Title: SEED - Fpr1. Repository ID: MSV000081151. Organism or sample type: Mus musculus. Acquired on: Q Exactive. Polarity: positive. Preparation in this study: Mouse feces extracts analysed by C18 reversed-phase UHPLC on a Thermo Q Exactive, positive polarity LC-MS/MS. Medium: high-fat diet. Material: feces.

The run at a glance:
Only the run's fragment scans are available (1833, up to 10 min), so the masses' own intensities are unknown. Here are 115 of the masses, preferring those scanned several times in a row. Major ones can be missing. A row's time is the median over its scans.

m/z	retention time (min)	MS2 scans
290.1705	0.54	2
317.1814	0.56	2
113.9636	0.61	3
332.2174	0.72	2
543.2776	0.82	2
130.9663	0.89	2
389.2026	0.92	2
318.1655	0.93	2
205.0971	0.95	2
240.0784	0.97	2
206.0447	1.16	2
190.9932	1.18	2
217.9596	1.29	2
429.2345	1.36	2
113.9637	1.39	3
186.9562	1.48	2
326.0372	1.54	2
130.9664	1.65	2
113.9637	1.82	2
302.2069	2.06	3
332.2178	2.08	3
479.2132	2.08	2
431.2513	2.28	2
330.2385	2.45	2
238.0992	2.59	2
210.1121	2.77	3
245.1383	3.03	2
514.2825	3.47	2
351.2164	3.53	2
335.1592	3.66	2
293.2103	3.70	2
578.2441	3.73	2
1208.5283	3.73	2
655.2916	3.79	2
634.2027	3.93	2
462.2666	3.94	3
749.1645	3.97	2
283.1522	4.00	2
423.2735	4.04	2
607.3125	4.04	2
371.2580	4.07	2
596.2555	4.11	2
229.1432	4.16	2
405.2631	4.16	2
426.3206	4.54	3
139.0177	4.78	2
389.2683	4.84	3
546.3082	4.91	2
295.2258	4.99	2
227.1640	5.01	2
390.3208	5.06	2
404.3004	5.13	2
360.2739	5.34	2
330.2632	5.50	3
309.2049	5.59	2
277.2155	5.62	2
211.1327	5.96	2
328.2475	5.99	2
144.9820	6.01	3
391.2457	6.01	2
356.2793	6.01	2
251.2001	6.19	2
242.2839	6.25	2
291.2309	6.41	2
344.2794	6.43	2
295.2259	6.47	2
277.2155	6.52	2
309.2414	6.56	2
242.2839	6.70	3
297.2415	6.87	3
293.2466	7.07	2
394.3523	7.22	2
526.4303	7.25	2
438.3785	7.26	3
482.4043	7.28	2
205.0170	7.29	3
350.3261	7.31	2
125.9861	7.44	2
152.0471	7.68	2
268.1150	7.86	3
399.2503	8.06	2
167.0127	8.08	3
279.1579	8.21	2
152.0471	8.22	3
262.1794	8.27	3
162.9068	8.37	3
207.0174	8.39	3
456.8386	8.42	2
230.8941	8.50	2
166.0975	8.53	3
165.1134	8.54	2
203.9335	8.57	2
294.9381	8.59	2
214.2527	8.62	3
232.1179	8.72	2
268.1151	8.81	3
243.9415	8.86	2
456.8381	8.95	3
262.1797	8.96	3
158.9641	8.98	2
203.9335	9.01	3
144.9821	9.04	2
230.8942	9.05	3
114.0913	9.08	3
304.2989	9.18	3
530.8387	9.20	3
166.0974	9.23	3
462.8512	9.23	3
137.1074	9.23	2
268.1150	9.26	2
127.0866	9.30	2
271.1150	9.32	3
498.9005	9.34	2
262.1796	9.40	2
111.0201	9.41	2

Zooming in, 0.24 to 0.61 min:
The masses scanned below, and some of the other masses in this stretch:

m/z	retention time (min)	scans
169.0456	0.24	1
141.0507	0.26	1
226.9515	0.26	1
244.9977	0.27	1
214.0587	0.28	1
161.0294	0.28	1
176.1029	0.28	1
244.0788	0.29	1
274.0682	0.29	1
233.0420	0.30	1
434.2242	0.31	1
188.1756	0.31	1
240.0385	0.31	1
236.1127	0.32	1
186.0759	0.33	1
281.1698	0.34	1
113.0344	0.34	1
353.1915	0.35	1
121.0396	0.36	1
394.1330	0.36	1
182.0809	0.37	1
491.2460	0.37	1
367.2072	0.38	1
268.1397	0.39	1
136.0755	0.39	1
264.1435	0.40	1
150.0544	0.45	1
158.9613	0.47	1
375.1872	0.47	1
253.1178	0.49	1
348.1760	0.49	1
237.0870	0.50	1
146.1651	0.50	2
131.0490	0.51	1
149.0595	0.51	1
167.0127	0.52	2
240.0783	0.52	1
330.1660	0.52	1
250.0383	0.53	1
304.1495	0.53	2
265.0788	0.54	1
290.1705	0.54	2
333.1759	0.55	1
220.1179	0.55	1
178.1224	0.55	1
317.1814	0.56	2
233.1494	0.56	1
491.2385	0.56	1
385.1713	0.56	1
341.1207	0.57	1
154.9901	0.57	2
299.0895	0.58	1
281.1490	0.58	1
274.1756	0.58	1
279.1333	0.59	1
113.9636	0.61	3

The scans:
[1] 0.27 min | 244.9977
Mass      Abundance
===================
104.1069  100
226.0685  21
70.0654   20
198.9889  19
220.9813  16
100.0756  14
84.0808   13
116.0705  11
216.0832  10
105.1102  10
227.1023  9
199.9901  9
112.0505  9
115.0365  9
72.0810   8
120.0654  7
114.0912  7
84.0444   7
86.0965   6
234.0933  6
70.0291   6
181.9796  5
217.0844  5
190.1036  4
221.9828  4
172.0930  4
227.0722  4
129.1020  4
By mass alone: 70.0291 C3H4NO+.

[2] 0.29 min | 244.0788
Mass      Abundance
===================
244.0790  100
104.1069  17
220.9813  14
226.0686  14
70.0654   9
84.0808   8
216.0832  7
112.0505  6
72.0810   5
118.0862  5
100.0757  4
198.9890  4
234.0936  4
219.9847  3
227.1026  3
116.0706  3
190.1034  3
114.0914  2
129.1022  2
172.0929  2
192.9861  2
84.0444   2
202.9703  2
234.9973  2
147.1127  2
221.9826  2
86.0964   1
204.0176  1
Assigned product ions: 226.0686 C8H13NNaO5+, 104.1069 C5H14NO+, 84.0808 C5H10N+, 70.0654 C4H8N+. C8H15NNaO6+; most likely C8H15NO6 as [M+Na]+. No structure assigned.
Structure candidates for C8H15NO6 [M+Na]+, most likely first:
  N-acetylglucosamine, CC(=O)NC1C(O)OC(CO)C(O)C1O 0.09
  N-Acetyl-D-Mannosamine, CC(=O)NC(C=O)C(O)C(O)C(O)CO 0.07
  CN(C=O)C1C(O)OC(CO)C(O)C1O 0.05
  not listed 0.79

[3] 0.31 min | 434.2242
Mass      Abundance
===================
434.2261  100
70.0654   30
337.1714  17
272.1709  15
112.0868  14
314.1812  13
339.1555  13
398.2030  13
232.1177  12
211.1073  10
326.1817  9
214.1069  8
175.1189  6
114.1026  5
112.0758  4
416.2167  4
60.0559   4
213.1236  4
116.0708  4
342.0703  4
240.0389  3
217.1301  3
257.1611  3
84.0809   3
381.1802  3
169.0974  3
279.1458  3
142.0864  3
Fragment formulas: 398.2030 C17H28N5O6+, 339.1555 C16H23N2O6+, 337.1714 C12H25N4O7+, 272.1709 C11H22N5O3+, 112.0868 C5H10N3+, 70.0654 C4H8N+. C17H32N5O8+; most likely C17H31N5O8 as [M+H]+. No structure assigned. Likely class: Carboxylic acids and derivatives.

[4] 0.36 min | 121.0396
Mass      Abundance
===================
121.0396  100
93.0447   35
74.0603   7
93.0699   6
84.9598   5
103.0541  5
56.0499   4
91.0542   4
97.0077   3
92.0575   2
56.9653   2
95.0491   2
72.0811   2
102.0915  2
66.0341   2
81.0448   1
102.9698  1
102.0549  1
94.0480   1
Assigned product ions: 93.0447 C5H5N2+, 66.0341 C4H4N+. Ion formula C6H5N2O+; adduct and structure open.

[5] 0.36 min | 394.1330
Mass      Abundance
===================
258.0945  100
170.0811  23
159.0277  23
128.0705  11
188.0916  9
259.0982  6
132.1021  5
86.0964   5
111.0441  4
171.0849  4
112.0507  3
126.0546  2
By mass alone: 170.0811 C8H12NO3+, 132.1021 C6H14NO2+, 128.0705 C6H10NO2+, 86.0964 C5H12N+.

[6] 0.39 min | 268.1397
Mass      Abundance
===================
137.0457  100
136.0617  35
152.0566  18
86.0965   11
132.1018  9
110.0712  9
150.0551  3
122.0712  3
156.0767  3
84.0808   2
Fragments: 137.0457 C5H5N4O+, 136.0617 C5H6N5+. C11H18N5O3+; most likely C11H17N5O3 as [M+H]+. No structure assigned. Likely class: Carboxylic acids and derivatives.

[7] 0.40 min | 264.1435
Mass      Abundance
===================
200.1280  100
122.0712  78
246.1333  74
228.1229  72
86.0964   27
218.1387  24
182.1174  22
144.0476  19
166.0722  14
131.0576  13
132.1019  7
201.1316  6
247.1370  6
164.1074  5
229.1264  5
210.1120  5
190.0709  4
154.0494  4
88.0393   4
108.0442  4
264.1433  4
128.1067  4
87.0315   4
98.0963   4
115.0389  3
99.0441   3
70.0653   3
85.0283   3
Fragments: 246.1333 C11H20NO5+, 228.1229 C11H18NO4+, 200.1280 C10H18NO3+, 86.0964 C5H12N+. C11H22NO6+; most likely C11H21NO6 as [M+H]+. No structure assigned. Likely class: Carboxylic acids and derivatives.
Structure candidates for C11H21NO6 [M+H]+, most likely first:
  CC(C)CC(NCC(=O)C(O)C(O)CO)C(=O)O 0.19
  CC(C)CC(NCC1(O)OCC(O)C1O)C(=O)O (in silico) 0.06
  not listed 0.75

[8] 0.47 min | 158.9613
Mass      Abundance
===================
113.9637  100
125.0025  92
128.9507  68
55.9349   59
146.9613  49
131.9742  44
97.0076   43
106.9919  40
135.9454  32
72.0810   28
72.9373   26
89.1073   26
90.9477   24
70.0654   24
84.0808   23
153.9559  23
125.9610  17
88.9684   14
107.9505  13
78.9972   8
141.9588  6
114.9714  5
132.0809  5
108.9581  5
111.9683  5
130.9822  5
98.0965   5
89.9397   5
Reads as inorganic or metal-containing ion.

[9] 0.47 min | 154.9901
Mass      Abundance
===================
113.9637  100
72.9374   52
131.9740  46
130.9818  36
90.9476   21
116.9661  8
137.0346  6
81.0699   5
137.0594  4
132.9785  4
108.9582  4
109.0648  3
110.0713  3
Reads as inorganic or metal-containing ion.

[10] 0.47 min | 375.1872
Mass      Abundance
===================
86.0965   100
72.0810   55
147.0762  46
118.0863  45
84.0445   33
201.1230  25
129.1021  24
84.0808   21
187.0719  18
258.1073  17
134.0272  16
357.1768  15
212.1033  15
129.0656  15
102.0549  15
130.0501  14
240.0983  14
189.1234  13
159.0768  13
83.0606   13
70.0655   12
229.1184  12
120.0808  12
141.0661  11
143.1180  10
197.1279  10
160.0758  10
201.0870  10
Losses from the precursor: H2O to 357.1768. Assigned product ions: 201.1230 C9H17N2O3+, 147.0762 C5H11N2O3+, 118.0863 C5H12NO2+, 86.0965 C5H12N+, 84.0445 C4H6NO+, 72.0810 C4H10N+. [M+H]+ of C15H26N4O7; a weak lead is Leu-Asp-Gln, CC(C)CC(N)C(=O)NC(CC(=O)O)C(=O)NC(CCC(N)=O)C(=O)O or something close to it. Likely class: Polypeptides.
Structure candidates for C15H26N4O7 [M+H]+, most likely first:
  Leu-Asp-Gln, CC(C)CC(N)C(=O)NC(CC(=O)O)C(=O)NC(CCC(N)=O)C(=O)O 0.16
  not listed 0.84

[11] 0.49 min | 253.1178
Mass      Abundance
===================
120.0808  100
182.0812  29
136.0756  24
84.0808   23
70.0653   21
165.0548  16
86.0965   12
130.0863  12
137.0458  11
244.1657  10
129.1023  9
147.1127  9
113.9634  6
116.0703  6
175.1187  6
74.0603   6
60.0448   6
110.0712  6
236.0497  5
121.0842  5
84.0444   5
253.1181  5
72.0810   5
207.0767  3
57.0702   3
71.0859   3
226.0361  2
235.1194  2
[M+H]+ of C12H16N2O4; a weak lead is H-Phe-Ser-OH, NC(Cc1ccccc1)C(=O)NC(CO)C(=O)O or something close to it. Likely class: Carboxylic acids and derivatives.
Structure candidates for C12H16N2O4 [M+H]+, most likely first:
  H-Phe-Ser-OH, NC(Cc1ccccc1)C(=O)NC(CO)C(=O)O 0.40
  CC(N)C(=O)NC(Cc1ccc(O)cc1)C(=O)O 0.07
  not listed 0.53

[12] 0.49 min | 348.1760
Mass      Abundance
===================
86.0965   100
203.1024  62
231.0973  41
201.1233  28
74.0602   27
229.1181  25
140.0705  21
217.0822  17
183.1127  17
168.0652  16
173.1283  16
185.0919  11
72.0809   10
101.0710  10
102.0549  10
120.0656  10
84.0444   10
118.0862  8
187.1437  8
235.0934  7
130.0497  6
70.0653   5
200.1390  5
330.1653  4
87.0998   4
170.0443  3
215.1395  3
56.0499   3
Fragment formulas: 231.0973 C9H15N2O5+, 229.1181 C10H17N2O4+, 203.1024 C8H15N2O4+, 201.1233 C9H17N2O3+, 86.0965 C5H12N+, 74.0602 C3H8NO+. C14H26N3O7+; most likely C14H25N3O7 as [M+H]+. No structure assigned.
Structure candidates for C14H25N3O7 [M+H]+, most likely first:
  Thr-Glu-Val, CC(C)C(NC(=O)C(CCC(=O)O)NC(=O)C(N)C(C)O)C(=O)O 0.16
  Ile-Asp-Thr, CCC(C)C(N)C(=O)NC(CC(=O)O)C(=O)NC(C(=O)O)C(C)O 0.03
  not listed 0.81

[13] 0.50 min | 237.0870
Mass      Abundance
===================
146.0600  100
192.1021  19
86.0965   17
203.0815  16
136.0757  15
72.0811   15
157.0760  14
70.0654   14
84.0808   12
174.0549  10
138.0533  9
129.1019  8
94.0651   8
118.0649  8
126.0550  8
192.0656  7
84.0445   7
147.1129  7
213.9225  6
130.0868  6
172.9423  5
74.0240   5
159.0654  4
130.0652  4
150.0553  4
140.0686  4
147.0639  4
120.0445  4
Fragment formulas: 157.0760 C10H9N2+, 146.0600 C9H8NO+, 136.0757 C8H10NO+. [M+H]+ of C11H12N2O4, probably Formylkynurenine, NC(CC(=O)c1ccccc1NC=O)C(=O)O.
Structure candidates for C11H12N2O4 [M+H]+, most likely first:
  Formylkynurenine, NC(CC(=O)c1ccccc1NC=O)C(=O)O 0.80
  4-(2-aminophenyl)-2-formamido-4-oxobutanoic acid, Nc1ccccc1C(=O)CC(NC=O)C(=O)O 0.14
  not listed 0.06

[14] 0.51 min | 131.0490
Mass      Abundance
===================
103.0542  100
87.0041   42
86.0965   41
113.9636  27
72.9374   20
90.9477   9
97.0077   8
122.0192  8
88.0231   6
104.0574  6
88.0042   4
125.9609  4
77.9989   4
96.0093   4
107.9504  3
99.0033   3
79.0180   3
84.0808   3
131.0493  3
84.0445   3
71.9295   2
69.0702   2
Losses from the precursor: CO to 103.0542. By mass alone: 103.0542 C8H7+.

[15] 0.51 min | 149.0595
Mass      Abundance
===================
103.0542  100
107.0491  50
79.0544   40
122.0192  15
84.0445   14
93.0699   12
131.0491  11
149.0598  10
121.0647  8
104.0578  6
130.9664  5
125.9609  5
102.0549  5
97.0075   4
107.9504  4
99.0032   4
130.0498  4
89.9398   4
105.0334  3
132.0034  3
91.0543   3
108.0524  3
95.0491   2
Losses from the precursor: H2O to 131.0491, C2H2O to 107.0491, CH2O2 to 103.0542. Peaks explained: 107.0491 C7H7O+, 103.0542 C8H7+, 79.0544 C6H7+. C9H9O2+; most likely C9H8O2 as [M+H]+. No structure assigned.

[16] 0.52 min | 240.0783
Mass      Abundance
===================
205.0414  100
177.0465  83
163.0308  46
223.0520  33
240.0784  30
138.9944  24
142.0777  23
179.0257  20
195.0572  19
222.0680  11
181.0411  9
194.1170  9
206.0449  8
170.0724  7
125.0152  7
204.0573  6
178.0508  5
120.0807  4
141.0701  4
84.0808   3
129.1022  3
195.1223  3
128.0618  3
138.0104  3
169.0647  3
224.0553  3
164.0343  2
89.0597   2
Losses from the precursor: NH3 to 223.0520, H2O to 222.0680, H2O + NH3 to 205.0414, CH3NO to 195.0572. Assigned ions: 223.0520 C12H12ClO2+, 205.0414 C12H10ClO+, 179.0257 C10H8ClO+, 177.0465 C11H10Cl+, 163.0308 C10H8Cl+, 138.9944 C7H4ClO+. Tentatively Hydroxynorketamine, NC1(c2ccccc2Cl)CCCC(O)C1=O (C12H14ClNO2, [M+H]+). Likely class: Benzene and substituted derivatives.
Structure candidates for C12H14ClNO2 [M+H]+, most likely first:
  Hydroxynorketamine, NC1(c2ccccc2Cl)CCCC(O)C1=O 0.60
  not listed 0.40

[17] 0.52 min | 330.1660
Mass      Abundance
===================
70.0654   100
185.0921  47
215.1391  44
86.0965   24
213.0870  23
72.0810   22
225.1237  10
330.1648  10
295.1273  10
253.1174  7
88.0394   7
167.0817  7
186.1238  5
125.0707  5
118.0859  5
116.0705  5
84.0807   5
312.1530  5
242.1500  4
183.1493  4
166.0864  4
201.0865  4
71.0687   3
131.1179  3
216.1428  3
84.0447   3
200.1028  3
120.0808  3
Appears at about the same time as scan 12, and the two masses fit one molecule, C14H25N3O7, as [M+H]+ there and [M+H-H2O]+ here. Going by this scan only: [M+H]+ of C14H23N3O6; a weak lead is Asp-Pro-Val, CC(C)C(NC(=O)C1CCCN1C(=O)C(N)CC(=O)O)C(=O)O or something close to it. Likely class: Carboxylic acids and derivatives.

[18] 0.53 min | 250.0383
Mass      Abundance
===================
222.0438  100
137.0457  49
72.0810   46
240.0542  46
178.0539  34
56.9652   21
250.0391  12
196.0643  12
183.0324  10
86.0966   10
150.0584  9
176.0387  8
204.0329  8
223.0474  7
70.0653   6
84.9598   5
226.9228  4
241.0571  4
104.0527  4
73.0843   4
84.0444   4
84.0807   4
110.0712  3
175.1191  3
Reads as calcium adduct ion (CaC10H12NO4+). This scan alone may not settle the call.

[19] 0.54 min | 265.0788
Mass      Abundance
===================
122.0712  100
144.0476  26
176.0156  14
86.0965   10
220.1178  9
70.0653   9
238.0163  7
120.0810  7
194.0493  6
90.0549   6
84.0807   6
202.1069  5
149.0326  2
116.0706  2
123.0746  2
Assigned product ions: 86.0965 C5H12N+, 70.0653 C4H8N+. Ion formula C10H14N2NaO5+; adduct and structure open.

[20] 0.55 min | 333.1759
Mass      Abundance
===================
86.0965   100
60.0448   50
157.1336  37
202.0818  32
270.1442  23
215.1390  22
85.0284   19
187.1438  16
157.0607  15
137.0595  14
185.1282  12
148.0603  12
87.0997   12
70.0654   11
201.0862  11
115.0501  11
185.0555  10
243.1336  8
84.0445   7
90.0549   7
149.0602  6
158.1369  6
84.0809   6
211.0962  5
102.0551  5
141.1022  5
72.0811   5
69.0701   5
Peaks explained: 86.0965 C5H12N+, 60.0448 C2H6NO+. [M+H]+ of C13H24N4O6; a weak lead is Leu-Asn-Ser, CC(C)CC(N)C(=O)NC(CC(N)=O)C(=O)NC(CO)C(=O)O or something close to it.

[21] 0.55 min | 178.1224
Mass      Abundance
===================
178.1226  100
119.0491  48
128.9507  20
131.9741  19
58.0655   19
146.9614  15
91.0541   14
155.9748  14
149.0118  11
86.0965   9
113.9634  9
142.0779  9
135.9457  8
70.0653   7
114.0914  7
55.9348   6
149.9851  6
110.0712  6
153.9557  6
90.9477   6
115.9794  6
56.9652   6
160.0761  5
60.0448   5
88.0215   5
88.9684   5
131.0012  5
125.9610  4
Losses from the precursor: C3H9N to 119.0491. Fragment formulas: 119.0491 C8H7O+, 58.0655 C3H8N+. C11H16NO+; most likely C11H15NO as [M+H]+. No structure assigned.

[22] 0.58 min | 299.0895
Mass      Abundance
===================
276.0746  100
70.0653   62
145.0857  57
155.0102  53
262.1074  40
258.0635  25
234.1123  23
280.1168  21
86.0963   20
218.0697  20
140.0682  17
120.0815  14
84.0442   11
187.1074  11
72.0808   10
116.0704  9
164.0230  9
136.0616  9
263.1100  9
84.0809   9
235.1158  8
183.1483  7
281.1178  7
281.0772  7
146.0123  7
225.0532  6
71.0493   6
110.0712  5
By mass alone: 145.0857 C7H13O3+, 86.0963 C5H12N+, 84.0442 C4H6NO+, 72.0808 C4H10N+, 70.0653 C4H8N+. Often a marker: 86.0963 (leucine or isoleucine immonium), 70.0653 (proline immonium); isomers are possible.

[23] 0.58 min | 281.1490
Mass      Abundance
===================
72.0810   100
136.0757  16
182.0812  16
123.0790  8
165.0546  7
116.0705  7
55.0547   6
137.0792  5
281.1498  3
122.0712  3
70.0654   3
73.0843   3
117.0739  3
Marker ions: 136.0757 tyrosine immonium, 72.0810 valine immonium. [M+H]+ of Val-Tyr (C14H20N2O4); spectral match. CC(C)C(N)C(=O)NC(Cc1ccc(O)cc1)C(=O)O. Class: Organic acids and derivatives / Carboxylic acids and derivatives.

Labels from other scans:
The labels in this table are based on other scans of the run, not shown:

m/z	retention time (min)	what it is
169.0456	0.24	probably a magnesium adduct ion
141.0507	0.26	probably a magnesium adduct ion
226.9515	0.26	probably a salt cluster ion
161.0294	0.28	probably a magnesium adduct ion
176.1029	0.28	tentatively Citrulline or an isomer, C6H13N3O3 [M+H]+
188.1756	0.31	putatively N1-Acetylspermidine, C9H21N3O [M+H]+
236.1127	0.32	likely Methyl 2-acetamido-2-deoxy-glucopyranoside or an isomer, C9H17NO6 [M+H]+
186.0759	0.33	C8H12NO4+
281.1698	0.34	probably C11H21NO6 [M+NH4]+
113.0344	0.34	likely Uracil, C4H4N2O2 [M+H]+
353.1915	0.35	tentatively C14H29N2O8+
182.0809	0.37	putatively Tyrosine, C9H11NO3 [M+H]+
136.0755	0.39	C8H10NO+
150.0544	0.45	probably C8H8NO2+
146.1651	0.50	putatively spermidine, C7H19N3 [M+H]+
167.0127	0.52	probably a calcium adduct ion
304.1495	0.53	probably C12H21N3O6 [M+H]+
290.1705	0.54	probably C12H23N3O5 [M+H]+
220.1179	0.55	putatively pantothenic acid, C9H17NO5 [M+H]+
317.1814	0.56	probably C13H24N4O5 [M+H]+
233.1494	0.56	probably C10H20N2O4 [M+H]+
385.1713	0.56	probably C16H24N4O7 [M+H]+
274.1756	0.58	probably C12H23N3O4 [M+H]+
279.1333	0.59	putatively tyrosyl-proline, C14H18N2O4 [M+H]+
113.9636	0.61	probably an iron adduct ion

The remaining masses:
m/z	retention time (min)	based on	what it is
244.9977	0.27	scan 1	unknown
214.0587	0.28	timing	probably [M+K]+ of the molecule that gives 176.1029 (tentatively Citrulline or an isomer)
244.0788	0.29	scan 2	probably C8H15NO6 [M+Na]+
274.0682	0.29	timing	probably [M+K]+ of the molecule that gives 236.1127 (likely Methyl 2-acetamido-2-deoxy-glucopyranoside or an isomer)
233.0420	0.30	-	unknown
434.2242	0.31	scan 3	probably C17H31N5O8 [M+H]+
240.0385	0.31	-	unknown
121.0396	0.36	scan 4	C6H5N2O+
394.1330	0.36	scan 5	unknown
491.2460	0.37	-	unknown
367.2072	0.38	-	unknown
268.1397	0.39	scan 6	probably C11H17N5O3 [M+H]+
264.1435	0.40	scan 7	probably C11H21NO6 [M+H]+
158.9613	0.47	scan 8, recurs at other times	probably an inorganic or metal-containing ion (perhaps background, or a peak's tail)
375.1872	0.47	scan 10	tentatively Leu-Asp-Gln or an isomer, C15H26N4O7 [M+H]+
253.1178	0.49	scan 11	tentatively H-Phe-Ser-OH or an isomer, C12H16N2O4 [M+H]+
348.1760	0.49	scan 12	probably C14H25N3O7 [M+H]+
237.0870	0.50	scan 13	likely Formylkynurenine, C11H12N2O4 [M+H]+
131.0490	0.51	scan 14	unknown
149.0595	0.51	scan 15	probably C9H8O2 [M+H]+
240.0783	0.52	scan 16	tentatively Hydroxynorketamine, C12H14ClNO2 [M+H]+
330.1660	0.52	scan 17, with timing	tentatively Asp-Pro-Val or an isomer, C14H23N3O6 [M+H]+, though it may just be [M+H-H2O]+ of the molecule that gives 348.1760 (C14H25N3O7)
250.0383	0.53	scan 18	probably a calcium adduct ion
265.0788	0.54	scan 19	probably C10H14N2NaO5+
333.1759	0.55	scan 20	tentatively Leu-Asn-Ser or an isomer, C13H24N4O6 [M+H]+
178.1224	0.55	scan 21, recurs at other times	probably C11H15NO [M+H]+ (perhaps background, or a peak's tail)
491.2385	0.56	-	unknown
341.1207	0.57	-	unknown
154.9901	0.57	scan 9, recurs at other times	probably an inorganic or metal-containing ion (perhaps background, or a peak's tail)
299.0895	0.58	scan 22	unknown
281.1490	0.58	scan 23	putatively Val-Tyr, C14H20N2O4 [M+H]+

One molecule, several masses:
- At 0.28 min, 2 masses probably come from one molecule, tentatively Citrulline or an isomer (C6H13N3O3): 176.1029 [M+H]+ and 214.0587 [M+K]+.
- At 0.32 min, 2 masses probably come from one molecule, likely Methyl 2-acetamido-2-deoxy-glucopyranoside or an isomer (C9H17NO6): 236.1127 [M+H]+ and 274.0682 [M+K]+.